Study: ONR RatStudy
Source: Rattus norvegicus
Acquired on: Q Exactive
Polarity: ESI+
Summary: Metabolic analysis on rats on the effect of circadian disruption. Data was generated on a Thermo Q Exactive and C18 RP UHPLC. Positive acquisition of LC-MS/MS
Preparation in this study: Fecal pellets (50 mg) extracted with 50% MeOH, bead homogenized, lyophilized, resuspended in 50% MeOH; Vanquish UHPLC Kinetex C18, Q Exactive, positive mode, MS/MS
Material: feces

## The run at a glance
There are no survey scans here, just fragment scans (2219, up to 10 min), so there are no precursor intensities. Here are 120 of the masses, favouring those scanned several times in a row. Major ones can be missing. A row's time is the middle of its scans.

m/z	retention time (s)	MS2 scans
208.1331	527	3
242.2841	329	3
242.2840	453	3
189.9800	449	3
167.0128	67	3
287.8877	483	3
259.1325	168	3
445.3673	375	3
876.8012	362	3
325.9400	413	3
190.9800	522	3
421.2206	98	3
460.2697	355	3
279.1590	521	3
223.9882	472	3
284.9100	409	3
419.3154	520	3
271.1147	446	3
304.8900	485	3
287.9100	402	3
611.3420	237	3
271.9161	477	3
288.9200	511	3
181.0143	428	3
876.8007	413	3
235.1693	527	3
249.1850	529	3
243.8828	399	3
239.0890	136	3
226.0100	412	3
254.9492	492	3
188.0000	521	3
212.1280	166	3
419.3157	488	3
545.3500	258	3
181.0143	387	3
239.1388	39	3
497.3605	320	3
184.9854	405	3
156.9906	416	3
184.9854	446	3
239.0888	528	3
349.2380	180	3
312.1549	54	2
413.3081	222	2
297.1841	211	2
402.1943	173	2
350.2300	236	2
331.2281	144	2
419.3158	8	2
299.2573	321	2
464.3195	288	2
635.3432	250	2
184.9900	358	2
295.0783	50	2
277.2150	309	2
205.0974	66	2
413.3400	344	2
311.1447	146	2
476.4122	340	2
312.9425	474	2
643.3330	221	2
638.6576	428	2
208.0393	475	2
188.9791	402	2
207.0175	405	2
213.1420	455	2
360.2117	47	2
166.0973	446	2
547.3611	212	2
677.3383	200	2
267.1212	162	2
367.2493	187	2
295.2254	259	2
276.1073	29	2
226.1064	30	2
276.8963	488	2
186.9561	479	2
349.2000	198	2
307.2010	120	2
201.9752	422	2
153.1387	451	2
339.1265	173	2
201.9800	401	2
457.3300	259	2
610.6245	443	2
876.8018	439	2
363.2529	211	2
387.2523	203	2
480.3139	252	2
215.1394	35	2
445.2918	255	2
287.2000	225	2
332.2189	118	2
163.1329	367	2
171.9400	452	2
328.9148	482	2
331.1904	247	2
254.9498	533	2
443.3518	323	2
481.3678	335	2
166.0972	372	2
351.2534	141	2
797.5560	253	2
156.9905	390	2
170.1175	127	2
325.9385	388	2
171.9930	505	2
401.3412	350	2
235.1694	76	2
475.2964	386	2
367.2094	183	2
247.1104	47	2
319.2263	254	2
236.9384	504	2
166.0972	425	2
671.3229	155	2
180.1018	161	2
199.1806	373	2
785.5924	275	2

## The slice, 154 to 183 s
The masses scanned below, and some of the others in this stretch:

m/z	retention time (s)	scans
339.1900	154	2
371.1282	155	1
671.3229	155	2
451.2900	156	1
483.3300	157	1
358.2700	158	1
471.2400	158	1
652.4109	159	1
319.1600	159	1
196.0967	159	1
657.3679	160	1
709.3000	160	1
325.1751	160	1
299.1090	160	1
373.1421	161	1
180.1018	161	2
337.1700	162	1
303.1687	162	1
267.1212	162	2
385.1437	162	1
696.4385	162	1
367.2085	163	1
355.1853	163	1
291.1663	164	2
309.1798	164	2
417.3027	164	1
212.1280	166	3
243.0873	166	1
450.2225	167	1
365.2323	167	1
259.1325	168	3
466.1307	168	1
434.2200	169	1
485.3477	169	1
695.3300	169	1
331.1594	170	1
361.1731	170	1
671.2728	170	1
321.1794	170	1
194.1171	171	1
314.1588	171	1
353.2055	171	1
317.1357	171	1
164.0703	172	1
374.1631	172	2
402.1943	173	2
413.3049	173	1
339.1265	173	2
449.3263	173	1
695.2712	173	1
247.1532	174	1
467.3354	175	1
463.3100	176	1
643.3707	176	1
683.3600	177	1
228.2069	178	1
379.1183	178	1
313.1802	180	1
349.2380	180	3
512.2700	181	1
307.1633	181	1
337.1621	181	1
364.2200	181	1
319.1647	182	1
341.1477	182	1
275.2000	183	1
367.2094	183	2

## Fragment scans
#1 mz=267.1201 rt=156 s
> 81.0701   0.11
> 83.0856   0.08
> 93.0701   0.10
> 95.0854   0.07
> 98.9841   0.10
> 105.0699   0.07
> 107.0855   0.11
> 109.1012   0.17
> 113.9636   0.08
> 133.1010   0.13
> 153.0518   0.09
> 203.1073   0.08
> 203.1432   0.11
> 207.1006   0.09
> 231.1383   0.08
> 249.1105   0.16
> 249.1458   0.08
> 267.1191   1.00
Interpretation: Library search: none. No confident formula. Precursor loses H2O to 249.1105. Fragments with one fitting formula: 109.1012 C8H13+, 107.0855 C8H11+, 105.0699 C8H9+, 95.0854 C7H11+, 93.0701 C7H9+, 83.0856 C6H11+, 81.0701 C6H9+.

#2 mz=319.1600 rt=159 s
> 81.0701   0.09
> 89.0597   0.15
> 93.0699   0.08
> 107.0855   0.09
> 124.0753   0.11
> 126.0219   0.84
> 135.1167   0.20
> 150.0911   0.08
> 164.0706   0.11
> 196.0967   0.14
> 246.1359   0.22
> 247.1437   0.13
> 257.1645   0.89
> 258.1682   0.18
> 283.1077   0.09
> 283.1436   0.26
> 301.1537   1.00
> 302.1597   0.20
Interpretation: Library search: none. No confident formula. Fragments with one fitting formula: 107.0855 C8H11+, 93.0699 C7H9+, 89.0597 C4H9O2+, 81.0701 C6H9+. Possible markers: 89.0597 (polyethylene glycol unit).

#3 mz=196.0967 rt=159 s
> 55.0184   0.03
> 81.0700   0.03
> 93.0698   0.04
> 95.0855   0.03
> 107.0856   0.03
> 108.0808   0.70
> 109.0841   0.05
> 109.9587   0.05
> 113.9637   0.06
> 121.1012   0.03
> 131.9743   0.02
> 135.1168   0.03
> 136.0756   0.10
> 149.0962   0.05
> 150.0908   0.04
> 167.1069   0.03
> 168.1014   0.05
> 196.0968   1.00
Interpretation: Likely formula C10H13NO3 ([M+H]+, ion C10H14NO3+).
Fragment ions: 55.0184 C3H3O+ loss of C7H11NO2; 93.0698 C7H9+ loss of C3H5NO3; 107.0856 C8H11+ loss of C2H3NO3; 108.0808 C7H10N+ loss of C3H4O3; 136.0756 C8H10NO+ loss of C2H4O2; 150.0908 C9H12NO+ loss of CH2O2; 168.1014 C9H14NO2+ loss of CO; 196.0968 C10H14NO3+ (precursor)
Candidates for C10H13NO3 [M+H]+, with the chance of each: 3-(5-formyl-2,4-dimethyl-1H-pyrrol-3-yl)propanoic acid, Cc1[nH]c(C=O)c(C)c1CCC(=O)O: 0.50; methyl 3-(2-formyl-4-methyl-1H-pyrrol-3-yl)propanoate, COC(=O)CCc1c(C)c[nH]c1C=O: 0.07; 3-(4-ethyl-5-formyl-1H-pyrrol-3-yl)propanoic acid, CCc1c(CCC(=O)O)c[nH]c1C=O: 0.06; none of these: 0.37

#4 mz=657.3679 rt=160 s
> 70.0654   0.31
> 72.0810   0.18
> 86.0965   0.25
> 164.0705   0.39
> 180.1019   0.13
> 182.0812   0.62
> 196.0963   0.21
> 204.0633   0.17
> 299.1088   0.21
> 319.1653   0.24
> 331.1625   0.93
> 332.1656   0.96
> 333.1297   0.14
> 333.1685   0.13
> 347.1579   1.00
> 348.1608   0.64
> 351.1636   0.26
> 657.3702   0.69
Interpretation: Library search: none. No confident formula. Fragments with one fitting formula: 86.0965 C5H12N+, 72.0810 C4H10N+, 70.0654 C4H8N+. Possible markers: 86.0965 (leucine or isoleucine immonium), 70.0654 (proline immonium).

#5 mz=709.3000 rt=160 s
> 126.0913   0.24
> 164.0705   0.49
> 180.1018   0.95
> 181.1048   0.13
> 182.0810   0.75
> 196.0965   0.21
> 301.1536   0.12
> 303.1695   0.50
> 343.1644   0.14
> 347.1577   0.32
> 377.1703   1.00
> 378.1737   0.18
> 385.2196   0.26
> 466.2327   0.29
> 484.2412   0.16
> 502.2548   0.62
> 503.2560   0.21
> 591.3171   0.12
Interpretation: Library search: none. No confident formula.

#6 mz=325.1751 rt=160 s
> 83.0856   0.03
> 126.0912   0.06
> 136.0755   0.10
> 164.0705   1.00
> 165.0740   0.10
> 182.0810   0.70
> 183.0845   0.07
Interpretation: Tentative composition C16H25N2O5+. This spectrum alone may not be enough to confirm it.
Fragment ions: 126.0912 C7H12NO+ loss of C9H13NO4; 136.0755 C8H10NO+ loss of C8H15NO4; 164.0705 C9H10NO2+ loss of C7H15NO3; 182.0810 C9H12NO3+ loss of C7H13NO2

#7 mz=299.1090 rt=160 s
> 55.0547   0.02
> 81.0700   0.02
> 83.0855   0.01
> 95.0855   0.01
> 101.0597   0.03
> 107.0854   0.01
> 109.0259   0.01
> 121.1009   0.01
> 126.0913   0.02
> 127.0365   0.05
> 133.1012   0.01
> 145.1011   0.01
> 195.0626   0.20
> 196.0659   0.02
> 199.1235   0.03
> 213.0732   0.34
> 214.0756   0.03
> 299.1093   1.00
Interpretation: Tentatively 3R-[3R-(3R-Hydroxybutyryloxy)-butyryloxy)buteric acid, CC(O)CC(=O)OC(C)CC(=O)OC(C)CC(=O)O (C12H20O7, [M+Na]+).
Fragment ions: 55.0547 C4H7+; 81.0700 C6H9+; 83.0855 C6H11+; 95.0855 C7H11+; 101.0597 C5H9O2+ loss of C7H11NaO5; 127.0365 C4H8NaO3+ loss of C8H12O4; 145.1011 C11H13+; 195.0626 C8H12NaO4+ loss of C4H8O3; 213.0732 C8H14NaO5+ loss of C4H6O2; 299.1093 C12H20NaO7+ (precursor)
Candidates for C12H20O7 [M+Na]+, with the chance of each: 3R-[3R-(3R-Hydroxybutyryloxy)-butyryloxy)buteric acid, CC(O)CC(=O)OC(C)CC(=O)OC(C)CC(=O)O: 0.66; none of these: 0.34

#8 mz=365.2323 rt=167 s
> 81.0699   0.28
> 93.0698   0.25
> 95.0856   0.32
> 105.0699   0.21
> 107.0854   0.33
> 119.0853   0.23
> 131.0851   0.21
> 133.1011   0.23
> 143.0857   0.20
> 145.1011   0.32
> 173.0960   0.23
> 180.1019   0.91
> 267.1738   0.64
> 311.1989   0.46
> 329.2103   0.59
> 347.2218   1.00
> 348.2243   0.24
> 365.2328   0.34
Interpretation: Likely formula C21H32O5 ([M+H]+, ion C21H33O5+).
Fragment ions: 81.0699 C6H9+; 93.0698 C7H9+; 95.0856 C7H11+; 105.0699 C8H9+; 107.0854 C8H11+; 119.0853 C9H11+; 131.0851 C10H11+; 133.1011 C10H13+; 143.0857 C11H11+; 145.1011 C11H13+; 173.0960 C12H13O+ loss of C9H20O4; 267.1738 C19H23O+; 311.1989 C21H27O2+ loss of 3 H2O; 329.2103 C21H29O3+ loss of 2 H2O; 347.2218 C21H31O4+ loss of H2O; 365.2328 C21H33O5+ (precursor)
Candidates for C21H32O5 [M+H]+, with the chance of each: Tetrahydrocortisone, CC12CCC(O)CC1CCC1C2C(=O)CC2(C)C1CCC2(O)C(=O)CO: 0.10; 18-Hydroxy-11-dehydrotetrahydrocorticosterone, CC12CCC(O)CC1CCC1C2C(=O)CC2(CO)C(C(=O)CO)CCC12: 0.07; CC(O)C1CCC2(O)C3=CC(=O)C4CC(O)C(O)CC4(C)C3CCC12C: 0.04; none of these: 0.79

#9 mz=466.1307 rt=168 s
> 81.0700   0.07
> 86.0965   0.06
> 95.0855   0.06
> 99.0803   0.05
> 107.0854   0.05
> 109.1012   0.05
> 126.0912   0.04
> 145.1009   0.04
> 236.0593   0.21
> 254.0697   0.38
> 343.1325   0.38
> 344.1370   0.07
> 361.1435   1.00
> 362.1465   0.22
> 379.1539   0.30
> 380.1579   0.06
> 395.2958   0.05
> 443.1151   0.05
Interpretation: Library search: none. No confident formula. Fragments with one fitting formula: 109.1012 C8H13+, 95.0855 C7H11+, 86.0965 C5H12N+, 81.0700 C6H9+.

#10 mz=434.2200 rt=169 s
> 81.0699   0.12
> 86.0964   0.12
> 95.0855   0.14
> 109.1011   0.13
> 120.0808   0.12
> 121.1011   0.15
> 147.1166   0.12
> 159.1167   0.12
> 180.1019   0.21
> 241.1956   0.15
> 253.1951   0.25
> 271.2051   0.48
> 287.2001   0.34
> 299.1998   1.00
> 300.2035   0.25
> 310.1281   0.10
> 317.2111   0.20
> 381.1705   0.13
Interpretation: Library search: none. Tentative formulas, best first: C24H33KN3O2+ 0.68. Top candidate: [M+K]+ of C24H33N3O2. Under C24H33KN3O2+: assigned ions: 381.1705 C24H26KN2+, 299.1998 C20H27O2+, 287.2001 C19H27O2+, 271.2051 C19H27O+, 253.1951 C19H25+, 241.1956 C18H25+, 180.1019 C10H14NO2+, 159.1167 C12H15+, 147.1166 C11H15+, 120.0808 C8H10N+, 109.1011 C8H13+, 95.0855 C7H11+, 86.0964 C5H12N+, 81.0699 C6H9+.

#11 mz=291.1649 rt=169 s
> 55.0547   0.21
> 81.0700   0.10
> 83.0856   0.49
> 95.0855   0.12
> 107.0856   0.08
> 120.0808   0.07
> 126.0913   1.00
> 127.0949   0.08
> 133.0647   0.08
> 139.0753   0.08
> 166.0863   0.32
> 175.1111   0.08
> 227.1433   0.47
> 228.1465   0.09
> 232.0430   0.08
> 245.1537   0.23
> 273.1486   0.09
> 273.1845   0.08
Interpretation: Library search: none. No confident formula. Fragments with one fitting formula: 120.0808 C8H10N+, 83.0856 C6H11+, 81.0700 C6H9+, 55.0547 C4H7+.

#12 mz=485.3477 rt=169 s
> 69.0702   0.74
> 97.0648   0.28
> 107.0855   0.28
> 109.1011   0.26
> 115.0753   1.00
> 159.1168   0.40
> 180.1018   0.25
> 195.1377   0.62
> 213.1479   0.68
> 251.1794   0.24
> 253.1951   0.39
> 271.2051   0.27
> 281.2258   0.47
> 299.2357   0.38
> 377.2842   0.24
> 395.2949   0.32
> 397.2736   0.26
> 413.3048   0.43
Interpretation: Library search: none. No confident formula. Fragments with one fitting formula: 159.1168 C12H15+, 109.1011 C8H13+, 107.0855 C8H11+, 69.0702 C5H9+.

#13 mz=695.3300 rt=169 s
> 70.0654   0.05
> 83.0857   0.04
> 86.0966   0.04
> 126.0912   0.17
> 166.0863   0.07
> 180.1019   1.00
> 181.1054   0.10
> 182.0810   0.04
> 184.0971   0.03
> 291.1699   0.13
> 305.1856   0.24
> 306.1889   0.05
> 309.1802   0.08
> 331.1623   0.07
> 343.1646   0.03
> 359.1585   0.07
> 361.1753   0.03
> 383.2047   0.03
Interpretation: Tentative composition C34H48N4NaO10+. This ion alone may not settle the call.
Fragment ions: 70.0654 C4H8N+; 126.0912 C7H12NO+; 166.0863 C9H12NO2+; 180.1019 C10H14NO2+; 291.1699 C16H23N2O3+

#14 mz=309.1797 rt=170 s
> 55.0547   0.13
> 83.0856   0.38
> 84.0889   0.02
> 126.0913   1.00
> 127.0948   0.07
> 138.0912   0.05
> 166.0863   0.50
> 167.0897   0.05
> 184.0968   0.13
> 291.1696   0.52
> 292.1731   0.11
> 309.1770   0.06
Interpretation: Tentative composition C16H25N2O4+. This spectrum alone may not be enough to confirm it.
Fragment ions: 55.0547 C4H7+; 83.0856 C6H11+; 126.0913 C7H12NO+ loss of C9H13NO3; 138.0912 C8H12NO+ loss of C8H13NO3; 166.0863 C9H12NO2+ loss of C7H13NO2; 184.0968 C9H14NO3+ loss of C7H11NO; 291.1696 C16H23N2O3+ loss of H2O

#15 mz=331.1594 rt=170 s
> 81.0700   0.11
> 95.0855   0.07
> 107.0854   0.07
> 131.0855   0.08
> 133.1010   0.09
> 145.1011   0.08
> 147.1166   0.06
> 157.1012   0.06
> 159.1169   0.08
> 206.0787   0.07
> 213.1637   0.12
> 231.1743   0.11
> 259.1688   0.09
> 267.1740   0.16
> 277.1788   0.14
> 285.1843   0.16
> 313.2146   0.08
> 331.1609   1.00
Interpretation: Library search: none. No confident formula. Fragments with one fitting formula: 131.0855 C10H11+, 107.0854 C8H11+, 95.0855 C7H11+, 81.0700 C6H9+.

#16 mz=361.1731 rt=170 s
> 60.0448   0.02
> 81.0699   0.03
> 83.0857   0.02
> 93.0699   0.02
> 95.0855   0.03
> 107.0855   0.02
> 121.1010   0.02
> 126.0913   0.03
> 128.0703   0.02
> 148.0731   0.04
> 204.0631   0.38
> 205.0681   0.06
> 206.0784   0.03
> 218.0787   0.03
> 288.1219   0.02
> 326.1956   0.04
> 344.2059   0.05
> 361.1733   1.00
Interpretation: Tentative composition C17H26N2NaO5+. This ion alone may not settle the call.
Fragment ions: 60.0448 C2H6NO+; 81.0699 C6H9+; 83.0857 C6H11+; 93.0699 C7H9+; 95.0855 C7H11+; 107.0855 C8H11+; 126.0913 C7H12NO+; 128.0703 C6H10NO2+; 148.0731 C7H11NNaO+; 204.0631 C9H11NNaO3+ loss of C8H15NO2; 206.0784 C9H13NNaO3+ loss of C8H13NO2; 218.0787 C10H13NNaO3+ loss of C7H13NO2; 361.1733 C17H26N2NaO5+ (precursor)

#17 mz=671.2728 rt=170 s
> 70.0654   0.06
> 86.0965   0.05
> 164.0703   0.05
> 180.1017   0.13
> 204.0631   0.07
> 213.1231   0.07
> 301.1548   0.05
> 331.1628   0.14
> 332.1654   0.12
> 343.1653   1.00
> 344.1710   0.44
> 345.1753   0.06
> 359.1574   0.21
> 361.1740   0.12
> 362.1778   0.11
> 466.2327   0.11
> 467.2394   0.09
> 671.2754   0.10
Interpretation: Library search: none. No confident formula. Fragments with one fitting formula: 86.0965 C5H12N+, 70.0654 C4H8N+.

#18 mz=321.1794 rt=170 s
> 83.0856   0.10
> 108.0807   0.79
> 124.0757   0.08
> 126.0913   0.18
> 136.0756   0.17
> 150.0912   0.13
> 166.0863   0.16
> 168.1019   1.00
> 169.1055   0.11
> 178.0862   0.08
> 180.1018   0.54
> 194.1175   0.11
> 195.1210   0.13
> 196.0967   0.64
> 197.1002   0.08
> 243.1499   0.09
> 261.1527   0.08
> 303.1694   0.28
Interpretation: Tentative composition C17H25N2O4+.
Fragment ions: 83.0856 C6H11+; 108.0807 C7H10N+; 124.0757 C7H10NO+ loss of C10H15NO3; 126.0913 C7H12NO+ loss of C10H13NO3; 136.0756 C8H10NO+ loss of C9H15NO3; 150.0912 C9H12NO+ loss of C8H13NO3; 166.0863 C9H12NO2+ loss of C8H13NO2; 168.1019 C9H14NO2+ loss of C8H11NO2; 178.0862 C10H12NO2+ loss of C7H13NO2; 180.1018 C10H14NO2+ loss of C7H11NO2; 194.1175 C11H16NO2+ loss of C6H9NO2; 196.0967 C10H14NO3+ loss of C7H11NO; 243.1499 C15H19N2O+ loss of C2H6O3; 303.1694 C17H23N2O3+ loss of H2O

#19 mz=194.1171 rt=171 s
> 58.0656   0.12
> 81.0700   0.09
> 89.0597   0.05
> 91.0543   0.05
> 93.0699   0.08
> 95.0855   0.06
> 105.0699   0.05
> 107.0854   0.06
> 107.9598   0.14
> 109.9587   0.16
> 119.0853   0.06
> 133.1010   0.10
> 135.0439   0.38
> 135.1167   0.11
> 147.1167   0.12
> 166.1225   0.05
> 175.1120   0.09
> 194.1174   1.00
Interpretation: Likely formula C11H15NO2 ([M+H]+, ion C11H16NO2+).
Fragment ions: 58.0656 C3H8N+ loss of C8H8O2; 81.0700 C6H9+ loss of C5H7NO2; 91.0543 C7H7+ loss of C4H9NO2; 93.0699 C7H9+ loss of C4H7NO2; 95.0855 C7H11+ loss of C4H5NO2; 105.0699 C8H9+ loss of C3H7NO2; 107.0854 C8H11+ loss of C3H5NO2; 119.0853 C9H11+ loss of C2H5NO2; 133.1010 C10H13+ loss of CH3NO2; 135.0439 C8H7O2+ loss of C3H9N; 135.1167 C10H15+ loss of CHNO2; 166.1225 C10H16NO+ loss of CO; 194.1174 C11H16NO2+ (precursor)

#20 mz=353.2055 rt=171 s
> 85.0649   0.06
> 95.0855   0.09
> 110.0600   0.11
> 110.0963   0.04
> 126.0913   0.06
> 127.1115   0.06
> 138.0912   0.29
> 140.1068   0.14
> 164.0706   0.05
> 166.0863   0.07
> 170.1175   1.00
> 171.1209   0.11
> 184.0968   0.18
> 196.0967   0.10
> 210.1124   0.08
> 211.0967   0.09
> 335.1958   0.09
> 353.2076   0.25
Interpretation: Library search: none. Tentative formulas, best first: C18H29N2O5+ 0.71. Top candidate: [M+H]+ of C18H28N2O5. Under C18H29N2O5+: peaks explained: 335.1958 C18H27N2O4+, 211.0967 C11H15O4+, 210.1124 C11H16NO3+, 196.0967 C10H14NO3+, 184.0968 C9H14NO3+, 170.1175 C9H16NO2+, 166.0863 C9H12NO2+, 164.0706 C9H10NO2+, 140.1068 C8H14NO+, 138.0912 C8H12NO+, 127.1115 C8H15O+, 126.0913 C7H12NO+, 110.0963 C7H12N+, 110.0600 C6H8NO+, 95.0855 C7H11+, 85.0649 C5H9O+.

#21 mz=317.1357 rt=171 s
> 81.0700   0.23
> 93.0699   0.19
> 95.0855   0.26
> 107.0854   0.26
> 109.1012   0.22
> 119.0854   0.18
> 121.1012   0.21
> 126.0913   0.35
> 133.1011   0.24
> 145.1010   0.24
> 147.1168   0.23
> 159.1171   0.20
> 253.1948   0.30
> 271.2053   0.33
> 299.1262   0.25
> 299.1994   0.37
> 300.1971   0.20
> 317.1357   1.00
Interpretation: Likely formula C16H22O5 ([M+Na]+, ion C16H22NaO5+).
Fragment ions: 81.0700 C6H9+; 93.0699 C7H9+; 95.0855 C7H11+; 107.0854 C8H11+; 109.1012 C8H13+; 119.0854 C9H11+ loss of C7H11NaO5; 133.1011 C10H13+ loss of C6H9NaO5; 145.1010 C11H13+ loss of C5H9NaO5; 147.1168 C11H15+ loss of C5H7NaO5; 159.1171 C12H15+ loss of C4H7NaO5; 299.1262 C16H20NaO4+ loss of H2O; 317.1357 C16H22NaO5+ (precursor)

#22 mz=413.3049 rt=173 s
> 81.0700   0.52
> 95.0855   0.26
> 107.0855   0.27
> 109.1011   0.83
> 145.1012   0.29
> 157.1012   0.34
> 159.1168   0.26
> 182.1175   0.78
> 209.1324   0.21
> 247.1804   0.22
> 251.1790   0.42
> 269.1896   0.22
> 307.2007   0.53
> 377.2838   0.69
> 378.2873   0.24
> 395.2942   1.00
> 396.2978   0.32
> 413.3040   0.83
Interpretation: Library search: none. No confident formula. Precursor loses H2O to 395.2942, 2 H2O to 377.2838. Fragments with one fitting formula: 159.1168 C12H15+, 157.1012 C12H13+, 145.1012 C11H13+, 109.1011 C8H13+, 107.0855 C8H11+, 95.0855 C7H11+, 81.0700 C6H9+.

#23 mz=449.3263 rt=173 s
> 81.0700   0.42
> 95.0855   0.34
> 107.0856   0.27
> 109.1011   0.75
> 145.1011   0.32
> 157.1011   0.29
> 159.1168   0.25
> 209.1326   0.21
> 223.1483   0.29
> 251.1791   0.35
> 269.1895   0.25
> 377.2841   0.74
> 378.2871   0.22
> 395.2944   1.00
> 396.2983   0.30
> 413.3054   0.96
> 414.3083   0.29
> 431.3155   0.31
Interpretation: Level 3: related to the [M+H]+ ion of Latimerol, CC(CCCC(CO)CO)C1CCC2C3C(O)CC4CC(O)CCC4(C)C3CC(O)C12C, with -H4 (-4.0313 Da). Likely C27H44O5, observed as [M+H]+. The link is tentative.
Fragment ions: 95.0855 C7H11+; 107.0856 C8H11+; 109.1011 C8H13+; 145.1011 C11H13+; 157.1011 C12H13+; 159.1168 C12H15+; 209.1326 C16H17+; 223.1483 C17H19+; 377.2841 C27H37O+; 395.2944 C27H39O2+ loss of 3 H2O; 413.3054 C27H41O3+ loss of 2 H2O

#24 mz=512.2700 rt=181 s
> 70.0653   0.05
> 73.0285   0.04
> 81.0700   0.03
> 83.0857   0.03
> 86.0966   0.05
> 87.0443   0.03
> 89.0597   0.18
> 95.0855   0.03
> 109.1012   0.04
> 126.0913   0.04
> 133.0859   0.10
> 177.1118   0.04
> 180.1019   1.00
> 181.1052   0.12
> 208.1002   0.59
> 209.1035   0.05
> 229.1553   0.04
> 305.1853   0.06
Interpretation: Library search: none. No confident formula. Fragments with one fitting formula: 89.0597 C4H9O2+, 86.0966 C5H12N+. Possible markers: 89.0597 (polyethylene glycol unit).

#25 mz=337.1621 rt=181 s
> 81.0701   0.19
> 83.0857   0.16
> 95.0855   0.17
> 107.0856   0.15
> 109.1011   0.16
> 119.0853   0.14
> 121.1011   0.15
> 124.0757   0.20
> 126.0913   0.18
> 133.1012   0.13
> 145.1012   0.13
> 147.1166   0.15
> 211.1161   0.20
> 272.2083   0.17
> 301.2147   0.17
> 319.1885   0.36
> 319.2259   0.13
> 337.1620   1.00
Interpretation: Likely formula C16H26O6 ([M+Na]+, ion C16H26NaO6+).
Fragment ions: 81.0701 C6H9+; 83.0857 C6H11+; 95.0855 C7H11+; 107.0856 C8H11+; 109.1011 C8H13+; 119.0853 C9H11+; 133.1012 C10H13+; 145.1012 C11H13+; 147.1166 C11H15+ loss of C5H11NaO6; 337.1620 C16H26NaO6+ (precursor)

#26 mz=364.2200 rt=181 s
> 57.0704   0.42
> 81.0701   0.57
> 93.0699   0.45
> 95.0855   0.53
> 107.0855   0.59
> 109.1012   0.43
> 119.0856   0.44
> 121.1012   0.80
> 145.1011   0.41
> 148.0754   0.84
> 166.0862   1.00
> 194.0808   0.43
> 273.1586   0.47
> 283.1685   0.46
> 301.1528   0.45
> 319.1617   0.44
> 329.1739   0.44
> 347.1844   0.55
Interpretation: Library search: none. No confident formula. Precursor loses C2H7N to 319.1617. Fragments with one fitting formula: 145.1011 C11H13+, 119.0856 C9H11+, 109.1012 C8H13+, 107.0855 C8H11+, 95.0855 C7H11+, 93.0699 C7H9+, 81.0701 C6H9+, 57.0704 C4H9+.

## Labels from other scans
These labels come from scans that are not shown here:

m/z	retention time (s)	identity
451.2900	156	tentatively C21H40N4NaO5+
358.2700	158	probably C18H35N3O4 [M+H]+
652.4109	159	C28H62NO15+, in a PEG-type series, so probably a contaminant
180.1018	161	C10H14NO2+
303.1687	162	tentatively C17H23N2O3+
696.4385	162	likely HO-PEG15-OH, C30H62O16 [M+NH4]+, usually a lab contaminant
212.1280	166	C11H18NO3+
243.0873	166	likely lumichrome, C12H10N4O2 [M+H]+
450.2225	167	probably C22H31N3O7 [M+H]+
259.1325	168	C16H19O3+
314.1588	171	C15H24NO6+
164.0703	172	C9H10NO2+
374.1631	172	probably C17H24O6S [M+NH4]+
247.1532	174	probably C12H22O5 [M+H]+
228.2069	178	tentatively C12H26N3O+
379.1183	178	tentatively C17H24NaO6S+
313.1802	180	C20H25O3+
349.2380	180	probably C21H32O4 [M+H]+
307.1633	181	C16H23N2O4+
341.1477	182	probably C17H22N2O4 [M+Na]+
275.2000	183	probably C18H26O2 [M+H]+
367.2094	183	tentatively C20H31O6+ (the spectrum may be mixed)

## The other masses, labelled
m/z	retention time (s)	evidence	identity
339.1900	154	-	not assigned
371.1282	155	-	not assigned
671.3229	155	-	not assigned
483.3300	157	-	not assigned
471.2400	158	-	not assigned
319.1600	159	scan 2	not assigned
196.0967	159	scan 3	probably C10H13NO3 [M+H]+
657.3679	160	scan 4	not assigned
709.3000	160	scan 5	not assigned
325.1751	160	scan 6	tentatively C16H25N2O5+
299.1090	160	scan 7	tentatively 3R-[3R-(3R-Hydroxybutyryloxy)-butyryloxy)buteric acid, C12H20O7 [M+Na]+
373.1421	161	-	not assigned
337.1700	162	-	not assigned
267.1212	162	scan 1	not assigned
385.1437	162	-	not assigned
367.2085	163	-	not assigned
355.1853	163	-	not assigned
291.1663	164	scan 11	not assigned
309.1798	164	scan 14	tentatively C16H25N2O4+
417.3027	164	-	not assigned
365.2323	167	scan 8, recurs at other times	probably C21H32O5 [M+H]+ (perhaps background, or a peak's tail)
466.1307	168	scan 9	not assigned
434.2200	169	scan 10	not assigned
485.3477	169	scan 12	not assigned
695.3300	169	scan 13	tentatively C34H48N4NaO10+
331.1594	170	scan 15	not assigned
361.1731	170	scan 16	tentatively C17H26N2NaO5+
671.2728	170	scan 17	not assigned
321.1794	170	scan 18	tentatively C17H25N2O4+
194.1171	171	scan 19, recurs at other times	probably C11H15NO2 [M+H]+ (perhaps background, or a peak's tail)
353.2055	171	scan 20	not assigned
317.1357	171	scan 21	probably C16H22O5 [M+Na]+
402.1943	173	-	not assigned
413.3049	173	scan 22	not assigned
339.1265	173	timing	probably [M+H-H2O]+ of the molecule that gives 374.1631 (C17H24O6S)
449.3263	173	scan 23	probably C27H44O5 [M+H]+
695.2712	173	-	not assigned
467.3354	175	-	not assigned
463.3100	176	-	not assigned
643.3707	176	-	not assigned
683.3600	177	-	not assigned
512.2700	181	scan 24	not assigned
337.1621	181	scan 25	probably C16H26O6 [M+Na]+
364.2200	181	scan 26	not assigned
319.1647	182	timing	probably [M+H]+ of the molecule that gives 341.1477 (C17H22N2O4)

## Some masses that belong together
- At 172 s, 2 masses probably come from one molecule, C17H24O6S: 374.1631 [M+NH4]+ and 339.1265 [M+H-H2O]+.
- At 182 s, 2 masses probably come from one molecule, C17H22N2O4: 341.1477 [M+Na]+ and 319.1647 [M+H]+.